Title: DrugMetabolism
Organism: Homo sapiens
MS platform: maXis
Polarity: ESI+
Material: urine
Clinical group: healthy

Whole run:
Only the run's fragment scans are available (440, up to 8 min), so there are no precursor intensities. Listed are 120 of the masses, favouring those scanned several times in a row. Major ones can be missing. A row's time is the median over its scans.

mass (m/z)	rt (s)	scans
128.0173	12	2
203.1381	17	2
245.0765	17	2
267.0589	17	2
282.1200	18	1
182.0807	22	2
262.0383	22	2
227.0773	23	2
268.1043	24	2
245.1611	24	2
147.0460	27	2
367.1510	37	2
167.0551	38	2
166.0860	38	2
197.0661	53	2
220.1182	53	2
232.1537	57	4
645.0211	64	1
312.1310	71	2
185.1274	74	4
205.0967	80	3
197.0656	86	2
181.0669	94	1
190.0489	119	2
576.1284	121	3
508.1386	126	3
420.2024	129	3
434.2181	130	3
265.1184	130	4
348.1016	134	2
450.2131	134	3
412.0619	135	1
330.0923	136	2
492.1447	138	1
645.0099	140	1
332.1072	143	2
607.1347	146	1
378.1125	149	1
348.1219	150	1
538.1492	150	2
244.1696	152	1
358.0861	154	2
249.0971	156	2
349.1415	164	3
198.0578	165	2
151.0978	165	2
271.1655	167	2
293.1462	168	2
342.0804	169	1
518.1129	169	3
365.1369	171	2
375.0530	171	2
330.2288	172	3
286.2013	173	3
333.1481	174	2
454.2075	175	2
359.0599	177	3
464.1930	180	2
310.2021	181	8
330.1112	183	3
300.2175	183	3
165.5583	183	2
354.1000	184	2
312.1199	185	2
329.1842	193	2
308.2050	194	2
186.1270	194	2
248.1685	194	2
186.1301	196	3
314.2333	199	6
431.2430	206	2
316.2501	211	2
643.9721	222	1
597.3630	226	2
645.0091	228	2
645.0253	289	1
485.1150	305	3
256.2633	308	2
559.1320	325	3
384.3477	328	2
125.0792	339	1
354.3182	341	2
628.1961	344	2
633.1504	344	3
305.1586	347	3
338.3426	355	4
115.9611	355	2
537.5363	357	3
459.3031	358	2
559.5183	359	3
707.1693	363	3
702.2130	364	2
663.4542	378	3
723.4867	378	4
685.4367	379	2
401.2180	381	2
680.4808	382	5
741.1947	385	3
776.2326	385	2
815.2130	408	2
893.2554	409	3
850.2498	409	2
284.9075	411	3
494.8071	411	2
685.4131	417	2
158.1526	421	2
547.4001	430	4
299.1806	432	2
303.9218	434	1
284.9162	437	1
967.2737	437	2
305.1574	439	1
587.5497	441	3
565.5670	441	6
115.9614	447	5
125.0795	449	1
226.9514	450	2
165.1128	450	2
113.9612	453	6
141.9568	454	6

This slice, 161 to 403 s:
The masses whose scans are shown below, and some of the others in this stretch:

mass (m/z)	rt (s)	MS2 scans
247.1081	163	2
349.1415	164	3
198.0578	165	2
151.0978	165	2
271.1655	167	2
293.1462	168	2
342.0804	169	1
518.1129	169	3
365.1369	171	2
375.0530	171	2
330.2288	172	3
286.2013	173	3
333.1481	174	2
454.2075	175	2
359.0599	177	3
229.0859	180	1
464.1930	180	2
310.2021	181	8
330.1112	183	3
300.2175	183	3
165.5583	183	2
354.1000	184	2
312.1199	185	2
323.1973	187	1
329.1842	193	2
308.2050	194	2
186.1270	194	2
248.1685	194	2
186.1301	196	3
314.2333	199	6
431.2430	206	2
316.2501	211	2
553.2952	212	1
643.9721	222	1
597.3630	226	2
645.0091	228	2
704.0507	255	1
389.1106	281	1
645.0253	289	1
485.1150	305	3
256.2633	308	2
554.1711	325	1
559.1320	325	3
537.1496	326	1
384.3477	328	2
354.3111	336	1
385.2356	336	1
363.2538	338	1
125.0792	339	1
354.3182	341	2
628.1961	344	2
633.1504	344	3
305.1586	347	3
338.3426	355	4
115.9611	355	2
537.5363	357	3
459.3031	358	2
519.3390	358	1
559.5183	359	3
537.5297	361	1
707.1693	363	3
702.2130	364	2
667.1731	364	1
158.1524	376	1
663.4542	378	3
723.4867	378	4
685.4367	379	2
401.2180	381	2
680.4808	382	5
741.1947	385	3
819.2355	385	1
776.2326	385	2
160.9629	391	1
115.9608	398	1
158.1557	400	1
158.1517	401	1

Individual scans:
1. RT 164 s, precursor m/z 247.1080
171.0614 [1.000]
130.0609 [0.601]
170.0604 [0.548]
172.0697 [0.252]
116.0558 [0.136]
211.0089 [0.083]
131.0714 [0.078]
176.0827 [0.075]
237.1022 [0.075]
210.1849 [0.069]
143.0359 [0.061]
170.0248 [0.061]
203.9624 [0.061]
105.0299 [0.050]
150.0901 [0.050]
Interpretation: Likely formula C13H14N2O3 ([M+H]+, ion C13H15N2O3+). Confidence 0.82.
Assigned peaks:
- 170.0604 = C11H8NO+ loss of C2H7NO2
- 150.0901 = C9H12NO+ loss of C4H3NO2
- 131.0714 = C6H11O3+
- 105.0299 = C2H5N2O3+
Structure candidates for C13H14N2O3 [M+H]+, most likely first:
- N-Acetyltryptophan, CC(=O)NC(Cc1c[nH]c2ccccc12)C(=O)O, p=28%
- none of these, p=72%

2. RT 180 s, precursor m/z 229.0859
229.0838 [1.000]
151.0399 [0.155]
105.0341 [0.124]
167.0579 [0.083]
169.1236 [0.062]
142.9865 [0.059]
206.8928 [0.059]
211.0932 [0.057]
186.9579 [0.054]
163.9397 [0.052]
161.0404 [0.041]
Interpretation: [M+H]+ of C14H12O3; best candidate, uncertain: oxybenzone, COc1ccc(C(=O)c2ccccc2)c(O)c1.

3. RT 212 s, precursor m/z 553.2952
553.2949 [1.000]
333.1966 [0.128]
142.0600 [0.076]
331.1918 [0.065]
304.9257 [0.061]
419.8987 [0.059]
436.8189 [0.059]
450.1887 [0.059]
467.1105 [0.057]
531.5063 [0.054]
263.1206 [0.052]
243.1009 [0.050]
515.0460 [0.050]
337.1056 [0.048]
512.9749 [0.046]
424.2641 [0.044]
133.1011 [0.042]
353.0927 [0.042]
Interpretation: By mass alone: 133.1011 C10H13+.

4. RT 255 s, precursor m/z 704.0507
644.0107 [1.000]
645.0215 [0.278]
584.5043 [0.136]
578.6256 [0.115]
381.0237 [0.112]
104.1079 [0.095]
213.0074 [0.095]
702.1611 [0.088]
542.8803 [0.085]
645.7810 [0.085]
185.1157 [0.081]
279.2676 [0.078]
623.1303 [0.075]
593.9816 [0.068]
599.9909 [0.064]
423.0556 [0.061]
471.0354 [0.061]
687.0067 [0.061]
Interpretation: Level 4: C18H20F3N3O23 | [M+H]+.
Assigned peaks:
- 104.1079 = C5H14NO+

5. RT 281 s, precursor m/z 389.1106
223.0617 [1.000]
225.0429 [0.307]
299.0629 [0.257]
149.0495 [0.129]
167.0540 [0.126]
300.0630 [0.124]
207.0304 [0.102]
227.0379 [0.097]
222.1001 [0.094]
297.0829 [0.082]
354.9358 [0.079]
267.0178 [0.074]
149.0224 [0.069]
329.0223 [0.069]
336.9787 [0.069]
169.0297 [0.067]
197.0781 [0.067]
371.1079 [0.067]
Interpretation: Reads as siloxane background ion. Confidence 0.66.

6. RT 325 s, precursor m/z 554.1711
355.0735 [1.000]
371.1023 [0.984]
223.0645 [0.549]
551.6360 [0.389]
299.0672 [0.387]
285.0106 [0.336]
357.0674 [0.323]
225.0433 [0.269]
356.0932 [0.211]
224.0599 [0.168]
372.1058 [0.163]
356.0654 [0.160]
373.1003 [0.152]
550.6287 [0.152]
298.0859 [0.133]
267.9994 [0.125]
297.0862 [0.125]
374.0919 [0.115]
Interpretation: Reads as siloxane background ion. Confidence 0.95.

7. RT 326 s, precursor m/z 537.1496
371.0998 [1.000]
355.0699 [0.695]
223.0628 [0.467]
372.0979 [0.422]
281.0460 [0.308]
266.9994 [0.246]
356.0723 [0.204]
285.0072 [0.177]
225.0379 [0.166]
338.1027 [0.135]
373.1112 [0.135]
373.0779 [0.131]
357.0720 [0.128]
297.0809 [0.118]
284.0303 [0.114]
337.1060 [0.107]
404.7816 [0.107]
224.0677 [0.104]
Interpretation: Reads as siloxane background ion. Confidence 0.95.

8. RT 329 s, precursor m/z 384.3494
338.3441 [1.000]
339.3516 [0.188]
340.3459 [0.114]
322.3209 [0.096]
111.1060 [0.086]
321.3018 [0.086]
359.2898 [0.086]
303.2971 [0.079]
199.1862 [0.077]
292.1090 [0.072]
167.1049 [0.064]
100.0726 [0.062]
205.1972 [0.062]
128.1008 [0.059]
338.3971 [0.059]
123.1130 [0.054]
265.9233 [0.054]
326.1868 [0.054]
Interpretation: Ion formula probably C23H46NO3+. This scan alone may not settle the call.

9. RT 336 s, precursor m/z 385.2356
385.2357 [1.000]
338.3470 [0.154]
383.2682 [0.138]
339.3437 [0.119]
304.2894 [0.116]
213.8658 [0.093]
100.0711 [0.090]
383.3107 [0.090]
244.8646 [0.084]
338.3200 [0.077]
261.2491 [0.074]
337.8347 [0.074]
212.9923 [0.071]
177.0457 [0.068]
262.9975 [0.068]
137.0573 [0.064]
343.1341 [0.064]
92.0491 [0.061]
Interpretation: Ion formula probably C22H34NaO4+. Another ion of the same compound would help confirm this.

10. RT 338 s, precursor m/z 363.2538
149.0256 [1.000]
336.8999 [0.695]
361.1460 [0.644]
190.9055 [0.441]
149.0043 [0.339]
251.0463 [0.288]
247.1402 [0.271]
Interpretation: Ion formula probably C22H35O4+. This scan alone may not settle the call. Some main peaks are unassigned, so the spectrum may be mixed.

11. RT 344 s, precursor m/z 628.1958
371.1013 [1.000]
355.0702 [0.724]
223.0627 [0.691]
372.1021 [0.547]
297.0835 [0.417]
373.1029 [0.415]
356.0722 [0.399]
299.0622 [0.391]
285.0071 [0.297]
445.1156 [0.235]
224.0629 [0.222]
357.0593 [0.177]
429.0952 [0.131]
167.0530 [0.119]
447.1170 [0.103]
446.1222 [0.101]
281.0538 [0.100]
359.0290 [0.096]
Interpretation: Reads as siloxane background ion. Confidence 0.95.

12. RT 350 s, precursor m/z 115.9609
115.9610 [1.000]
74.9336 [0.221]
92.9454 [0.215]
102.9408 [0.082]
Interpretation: Reads as inorganic or metal-containing ion. Confidence 0.80.

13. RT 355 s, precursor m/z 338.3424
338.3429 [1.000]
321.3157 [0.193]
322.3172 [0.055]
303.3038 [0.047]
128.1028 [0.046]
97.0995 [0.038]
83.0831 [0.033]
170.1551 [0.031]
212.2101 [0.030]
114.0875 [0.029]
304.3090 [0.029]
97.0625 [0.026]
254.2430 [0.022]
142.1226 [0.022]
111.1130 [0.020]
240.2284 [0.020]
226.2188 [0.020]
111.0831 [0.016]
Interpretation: A weak lead: FA 22:1 amide, C22H43NO, [M+H]+.

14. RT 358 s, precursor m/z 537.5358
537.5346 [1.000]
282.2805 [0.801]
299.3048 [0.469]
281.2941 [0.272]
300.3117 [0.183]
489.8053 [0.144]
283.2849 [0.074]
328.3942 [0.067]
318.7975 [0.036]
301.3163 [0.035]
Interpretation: [M+H]+ of C34H68N2O2; a weak lead is N-[2-(hexadecanoylamino)ethyl]hexadecanamide, CCCCCCCCCCCCCCCC(=O)NCCNC(=O)CCCCCCCCCCCCCCC or something close to it. Confidence 0.63. Likely class: Fatty Acyls.
Assigned peaks:
- 537.5346 = precursor
- 299.3048 = C18H39N2O+
- 282.2805 = C18H36NO+
- 281.2941 = C18H37N2+

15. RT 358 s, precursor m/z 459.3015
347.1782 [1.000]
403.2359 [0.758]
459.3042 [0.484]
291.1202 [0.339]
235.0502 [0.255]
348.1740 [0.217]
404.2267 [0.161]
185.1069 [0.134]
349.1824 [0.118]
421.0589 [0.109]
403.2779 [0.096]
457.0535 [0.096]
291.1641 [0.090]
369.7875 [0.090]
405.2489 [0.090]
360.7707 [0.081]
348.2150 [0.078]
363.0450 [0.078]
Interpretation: Likely formula C28H43O3P ([M+H]+, ion C28H44O3P+). Confidence 0.84. Likely class: Benzene and substituted derivatives. This scan alone may not settle the call.
Assigned peaks:
- 459.3042 = precursor
- 403.2359 = C24H36O3P+ loss of C4H8
- 347.1782 = C20H28O3P+
- 235.0502 = C12H12O3P+
Structure candidates for C28H43O3P [M+H]+, most likely first:
- bis(2,4-ditert-butylphenyl) hydrogen phosphite, CC(C)(C)c1ccc(OP(O)Oc2ccc(C(C)(C)C)cc2C(C)(C)C)c(C(C)(C)C)c1, p=44%
- bis(3,5-ditert-butylphenyl) hydrogen phosphite, CC(C)(C)c1cc(OP(O)Oc2cc(C(C)(C)C)cc(C(C)(C)C)c2)cc(C(C)(C)C)c1, p=3%
- bis(3,4-ditert-butylphenyl) hydrogen phosphite, CC(C)(C)c1ccc(OP(O)Oc2ccc(C(C)(C)C)c(C(C)(C)C)c2)cc1C(C)(C)C, p=3%
- none of these, p=50%

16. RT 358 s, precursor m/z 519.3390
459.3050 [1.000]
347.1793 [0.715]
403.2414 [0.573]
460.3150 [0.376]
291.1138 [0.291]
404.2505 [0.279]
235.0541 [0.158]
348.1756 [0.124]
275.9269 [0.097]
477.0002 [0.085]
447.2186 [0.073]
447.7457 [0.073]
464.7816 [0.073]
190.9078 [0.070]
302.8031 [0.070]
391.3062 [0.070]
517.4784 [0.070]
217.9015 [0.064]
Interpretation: Ion formula probably C30H49NO4P+. What was isolated is the M+1 isotope of that ion. Confidence 0.51.

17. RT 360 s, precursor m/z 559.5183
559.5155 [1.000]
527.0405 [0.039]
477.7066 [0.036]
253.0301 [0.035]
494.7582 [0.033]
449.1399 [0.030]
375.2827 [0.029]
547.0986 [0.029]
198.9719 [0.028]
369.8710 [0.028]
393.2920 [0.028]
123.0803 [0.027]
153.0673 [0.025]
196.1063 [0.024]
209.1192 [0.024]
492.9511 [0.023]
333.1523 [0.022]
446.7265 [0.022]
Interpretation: Elutes with scan 14, and together they fit one molecule, C34H68N2O2, as [M+H]+ there and [M+Na]+ here. That would make the ion C34H68N2NaO2+.

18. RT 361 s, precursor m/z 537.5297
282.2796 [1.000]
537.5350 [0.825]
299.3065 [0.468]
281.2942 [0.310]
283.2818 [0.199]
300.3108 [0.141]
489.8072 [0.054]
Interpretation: [M+H]+ of C34H68N2O2; a weak lead is N-[2-(hexadecanoylamino)ethyl]hexadecanamide, CCCCCCCCCCCCCCCC(=O)NCCNC(=O)CCCCCCCCCCCCCCC or something close to it. Confidence 0.66. Likely class: Fatty Acyls.
Assigned peaks:
- 537.5350 = precursor
- 299.3065 = C18H39N2O+
- 282.2796 = C18H36NO+
- 281.2942 = C18H37N2+

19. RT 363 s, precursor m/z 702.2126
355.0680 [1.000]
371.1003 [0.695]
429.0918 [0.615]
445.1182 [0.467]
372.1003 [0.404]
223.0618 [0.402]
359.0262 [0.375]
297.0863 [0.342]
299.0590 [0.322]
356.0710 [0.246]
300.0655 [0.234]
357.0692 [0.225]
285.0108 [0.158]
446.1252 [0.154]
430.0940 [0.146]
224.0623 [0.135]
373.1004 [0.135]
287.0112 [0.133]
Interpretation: Reads as siloxane background ion. Confidence 0.95.

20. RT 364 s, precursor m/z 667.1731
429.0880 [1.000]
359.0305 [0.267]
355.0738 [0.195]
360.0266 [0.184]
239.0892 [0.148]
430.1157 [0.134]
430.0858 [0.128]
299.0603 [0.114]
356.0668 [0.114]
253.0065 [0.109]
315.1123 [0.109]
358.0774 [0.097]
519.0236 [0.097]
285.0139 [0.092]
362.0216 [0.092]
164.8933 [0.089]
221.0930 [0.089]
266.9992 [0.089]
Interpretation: Reads as siloxane background ion. This scan alone may not settle the call. Confidence 0.90.

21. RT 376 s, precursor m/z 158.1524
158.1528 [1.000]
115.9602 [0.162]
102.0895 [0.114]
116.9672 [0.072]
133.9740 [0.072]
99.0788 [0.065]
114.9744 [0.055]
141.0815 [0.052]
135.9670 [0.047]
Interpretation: Reads as inorganic or metal-containing ion. This scan alone may not settle the call. Confidence 0.77.

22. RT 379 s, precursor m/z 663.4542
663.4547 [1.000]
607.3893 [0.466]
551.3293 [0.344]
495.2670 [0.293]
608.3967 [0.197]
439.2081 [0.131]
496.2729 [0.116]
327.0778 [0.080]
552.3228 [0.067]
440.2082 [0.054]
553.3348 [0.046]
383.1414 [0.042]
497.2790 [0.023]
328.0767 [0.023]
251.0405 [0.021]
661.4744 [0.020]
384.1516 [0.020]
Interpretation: Level 2: Tris(2,4-di-tert-butylphenyl)phosphate | C42H63O4P | [M+H]+ | CC(C)(C)c1ccc(OP(=O)(Oc2ccc(C(C)(C)C)cc2C(C)(C)C)Oc2ccc(C(C)(C)C)cc2C(C)(C)C)c(C(C)(C)C)c1. Class: Organic acids and derivatives > Organic phosphoric acids and derivatives.
Assigned peaks:
- 663.4547 = precursor
- 607.3893 = C38H56O4P+ loss of C4H8
- 551.3293 = C34H48O4P+
- 495.2670 = C30H40O4P+
- 383.1414 = C22H24O4P+

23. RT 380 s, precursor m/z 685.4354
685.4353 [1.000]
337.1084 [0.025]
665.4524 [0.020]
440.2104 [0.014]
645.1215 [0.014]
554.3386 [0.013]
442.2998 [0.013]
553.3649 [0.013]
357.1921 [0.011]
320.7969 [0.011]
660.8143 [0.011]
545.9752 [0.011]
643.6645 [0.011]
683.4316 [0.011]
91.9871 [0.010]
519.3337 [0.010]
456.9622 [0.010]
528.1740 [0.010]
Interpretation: Comes out with scan 22, and the two masses fit one molecule, C42H63O4P, as [M+H]+ there and [M+Na]+ here. So this ion is probably C42H63NaO4P+.

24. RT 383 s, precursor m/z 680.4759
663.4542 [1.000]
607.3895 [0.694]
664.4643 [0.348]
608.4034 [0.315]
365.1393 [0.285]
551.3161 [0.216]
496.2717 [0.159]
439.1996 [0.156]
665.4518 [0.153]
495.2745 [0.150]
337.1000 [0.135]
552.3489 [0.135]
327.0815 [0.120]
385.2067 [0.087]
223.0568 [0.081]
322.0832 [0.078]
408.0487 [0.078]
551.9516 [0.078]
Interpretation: Comes out with scan 22, and together they fit one molecule, C42H63O4P, as [M+H]+ there and [M+NH4]+ here. [M+NH4]+ of C42H63O4P, probably Tris(2,4-di-tert-butylphenyl)phosphate, CC(C)(C)c1ccc(OP(=O)(Oc2ccc(C(C)(C)C)cc2C(C)(C)C)Oc2ccc(C(C)(C)C)cc2C(C)(C)C)c(C(C)(C)C)c1. Confidence 0.73. Likely class: Organic phosphoric acids and derivatives. This scan alone may not settle the call.
Assigned peaks:
- 663.4542 = C42H64O4P+ loss of NH3
- 607.3895 = C38H56O4P+ loss of C4H11N
- 439.1996 = C26H32O4P+
Structure candidates for C42H63O4P [M+NH4]+, most likely first:
- Tris(2,4-di-tert-butylphenyl)phosphate, CC(C)(C)c1ccc(OP(=O)(Oc2ccc(C(C)(C)C)cc2C(C)(C)C)Oc2ccc(C(C)(C)C)cc2C(C)(C)C)c(C(C)(C)C)c1, p=73%
- none of these, p=27%

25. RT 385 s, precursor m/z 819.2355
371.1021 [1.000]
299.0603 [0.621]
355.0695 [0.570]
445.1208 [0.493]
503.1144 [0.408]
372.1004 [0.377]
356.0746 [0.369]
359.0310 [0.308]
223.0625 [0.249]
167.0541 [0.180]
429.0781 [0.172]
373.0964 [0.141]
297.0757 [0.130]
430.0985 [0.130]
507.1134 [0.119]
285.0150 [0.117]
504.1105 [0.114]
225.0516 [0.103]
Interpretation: Reads as siloxane background ion. This scan alone may not settle the call. Confidence 0.93.

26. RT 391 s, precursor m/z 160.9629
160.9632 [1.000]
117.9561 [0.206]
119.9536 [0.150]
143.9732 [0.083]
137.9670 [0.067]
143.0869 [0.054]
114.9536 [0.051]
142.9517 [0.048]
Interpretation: Reads as inorganic or metal-containing ion. This scan alone may not settle the call. Confidence 0.76.

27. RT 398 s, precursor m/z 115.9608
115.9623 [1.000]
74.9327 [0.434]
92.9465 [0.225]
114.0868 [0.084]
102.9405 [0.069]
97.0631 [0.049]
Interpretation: Reads as inorganic or metal-containing ion. Confidence 0.80.

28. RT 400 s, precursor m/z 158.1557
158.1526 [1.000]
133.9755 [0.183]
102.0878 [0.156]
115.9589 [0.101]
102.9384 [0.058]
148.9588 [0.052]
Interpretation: Reads as inorganic or metal-containing ion. This scan alone may not settle the call. Confidence 0.72.

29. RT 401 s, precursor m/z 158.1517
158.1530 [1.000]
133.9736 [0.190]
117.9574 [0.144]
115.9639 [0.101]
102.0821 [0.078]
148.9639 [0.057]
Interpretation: Reads as inorganic or metal-containing ion. Confidence 0.80.

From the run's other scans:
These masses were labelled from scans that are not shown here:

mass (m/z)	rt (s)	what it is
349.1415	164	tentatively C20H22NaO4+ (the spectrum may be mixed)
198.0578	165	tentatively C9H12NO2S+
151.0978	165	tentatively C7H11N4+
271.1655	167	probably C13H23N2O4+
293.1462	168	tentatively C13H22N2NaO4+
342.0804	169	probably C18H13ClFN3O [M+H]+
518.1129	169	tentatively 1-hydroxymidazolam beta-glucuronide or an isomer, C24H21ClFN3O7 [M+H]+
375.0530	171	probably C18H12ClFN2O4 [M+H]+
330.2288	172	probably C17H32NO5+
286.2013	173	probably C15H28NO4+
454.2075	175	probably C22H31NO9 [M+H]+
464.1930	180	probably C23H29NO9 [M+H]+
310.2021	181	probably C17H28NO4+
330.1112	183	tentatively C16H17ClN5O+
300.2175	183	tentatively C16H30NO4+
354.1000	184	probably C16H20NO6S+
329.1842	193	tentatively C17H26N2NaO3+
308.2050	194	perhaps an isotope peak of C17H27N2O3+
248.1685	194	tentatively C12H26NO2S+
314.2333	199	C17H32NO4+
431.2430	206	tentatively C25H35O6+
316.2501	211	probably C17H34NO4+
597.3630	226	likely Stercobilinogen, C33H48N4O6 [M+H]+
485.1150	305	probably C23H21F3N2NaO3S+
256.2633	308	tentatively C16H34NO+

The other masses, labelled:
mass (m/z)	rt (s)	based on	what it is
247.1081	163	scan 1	probably C13H14N2O3 [M+H]+
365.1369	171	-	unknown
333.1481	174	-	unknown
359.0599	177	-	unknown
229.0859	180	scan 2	tentatively oxybenzone, C14H12O3 [M+H]+
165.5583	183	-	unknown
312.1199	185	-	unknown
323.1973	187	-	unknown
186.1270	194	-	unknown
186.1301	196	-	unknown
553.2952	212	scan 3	unknown
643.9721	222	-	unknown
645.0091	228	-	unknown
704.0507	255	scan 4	probably C18H20F3N3O23 [M+H]+
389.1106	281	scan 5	probably a siloxane background ion
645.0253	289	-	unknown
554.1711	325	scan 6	probably a siloxane background ion
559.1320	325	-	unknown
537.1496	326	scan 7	probably a siloxane background ion
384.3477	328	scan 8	tentatively C23H46NO3+
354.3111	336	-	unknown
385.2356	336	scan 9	tentatively C22H34NaO4+
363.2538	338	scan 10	tentatively C22H35O4+ (the spectrum may be mixed)
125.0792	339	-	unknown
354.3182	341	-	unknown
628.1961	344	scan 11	probably a siloxane background ion
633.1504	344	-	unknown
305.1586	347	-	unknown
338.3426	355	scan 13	tentatively FA 22:1 amide, C22H43NO [M+H]+, usually a lab contaminant
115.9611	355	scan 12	probably an inorganic or metal-containing ion
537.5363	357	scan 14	tentatively N-[2-(hexadecanoylamino)ethyl]hexadecanamide or an isomer, C34H68N2O2 [M+H]+, usually a lab contaminant
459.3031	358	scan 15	probably C28H43O3P [M+H]+
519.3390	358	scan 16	perhaps an isotope peak of C30H49NO4P+
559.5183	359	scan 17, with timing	probably [M+Na]+ of the molecule that gives 537.5363 (tentatively N-[2-(hexadecanoylamino)ethyl]hexadecanamide or an isomer), usually a lab contaminant
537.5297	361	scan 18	tentatively N-[2-(hexadecanoylamino)ethyl]hexadecanamide or an isomer, C34H68N2O2 [M+H]+, usually a lab contaminant
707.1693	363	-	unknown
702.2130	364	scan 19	probably a siloxane background ion
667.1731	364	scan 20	probably a siloxane background ion
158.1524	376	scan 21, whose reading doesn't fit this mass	unknown
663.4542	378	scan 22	putatively Tris(2,4-di-tert-butylphenyl)phosphate, C42H63O4P [M+H]+, usually a lab contaminant
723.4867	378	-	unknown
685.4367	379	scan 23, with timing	probably [M+Na]+ of the molecule that gives 663.4542 (putatively Tris(2,4-di-tert-butylphenyl)phosphate), usually a lab contaminant
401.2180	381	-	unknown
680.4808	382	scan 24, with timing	probably [M+NH4]+ of the molecule that gives 663.4542 (putatively Tris(2,4-di-tert-butylphenyl)phosphate), usually a lab contaminant
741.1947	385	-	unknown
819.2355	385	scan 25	probably a siloxane background ion
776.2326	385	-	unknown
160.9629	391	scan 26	probably an inorganic or metal-containing ion
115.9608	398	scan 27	probably an inorganic or metal-containing ion
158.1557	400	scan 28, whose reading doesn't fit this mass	unknown
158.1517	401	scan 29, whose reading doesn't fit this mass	unknown

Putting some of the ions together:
- At 357 s, 2 masses probably come from one molecule, tentatively N-[2-(hexadecanoylamino)ethyl]hexadecanamide or an isomer (C34H68N2O2), usually a lab contaminant: 537.5363 [M+H]+ and 559.5183 [M+Na]+.
- At 378 s, 3 masses probably come from one molecule, putatively Tris(2,4-di-tert-butylphenyl)phosphate (C42H63O4P), usually a lab contaminant: 663.4542 [M+H]+, 685.4367 [M+Na]+ and 680.4808 [M+NH4]+.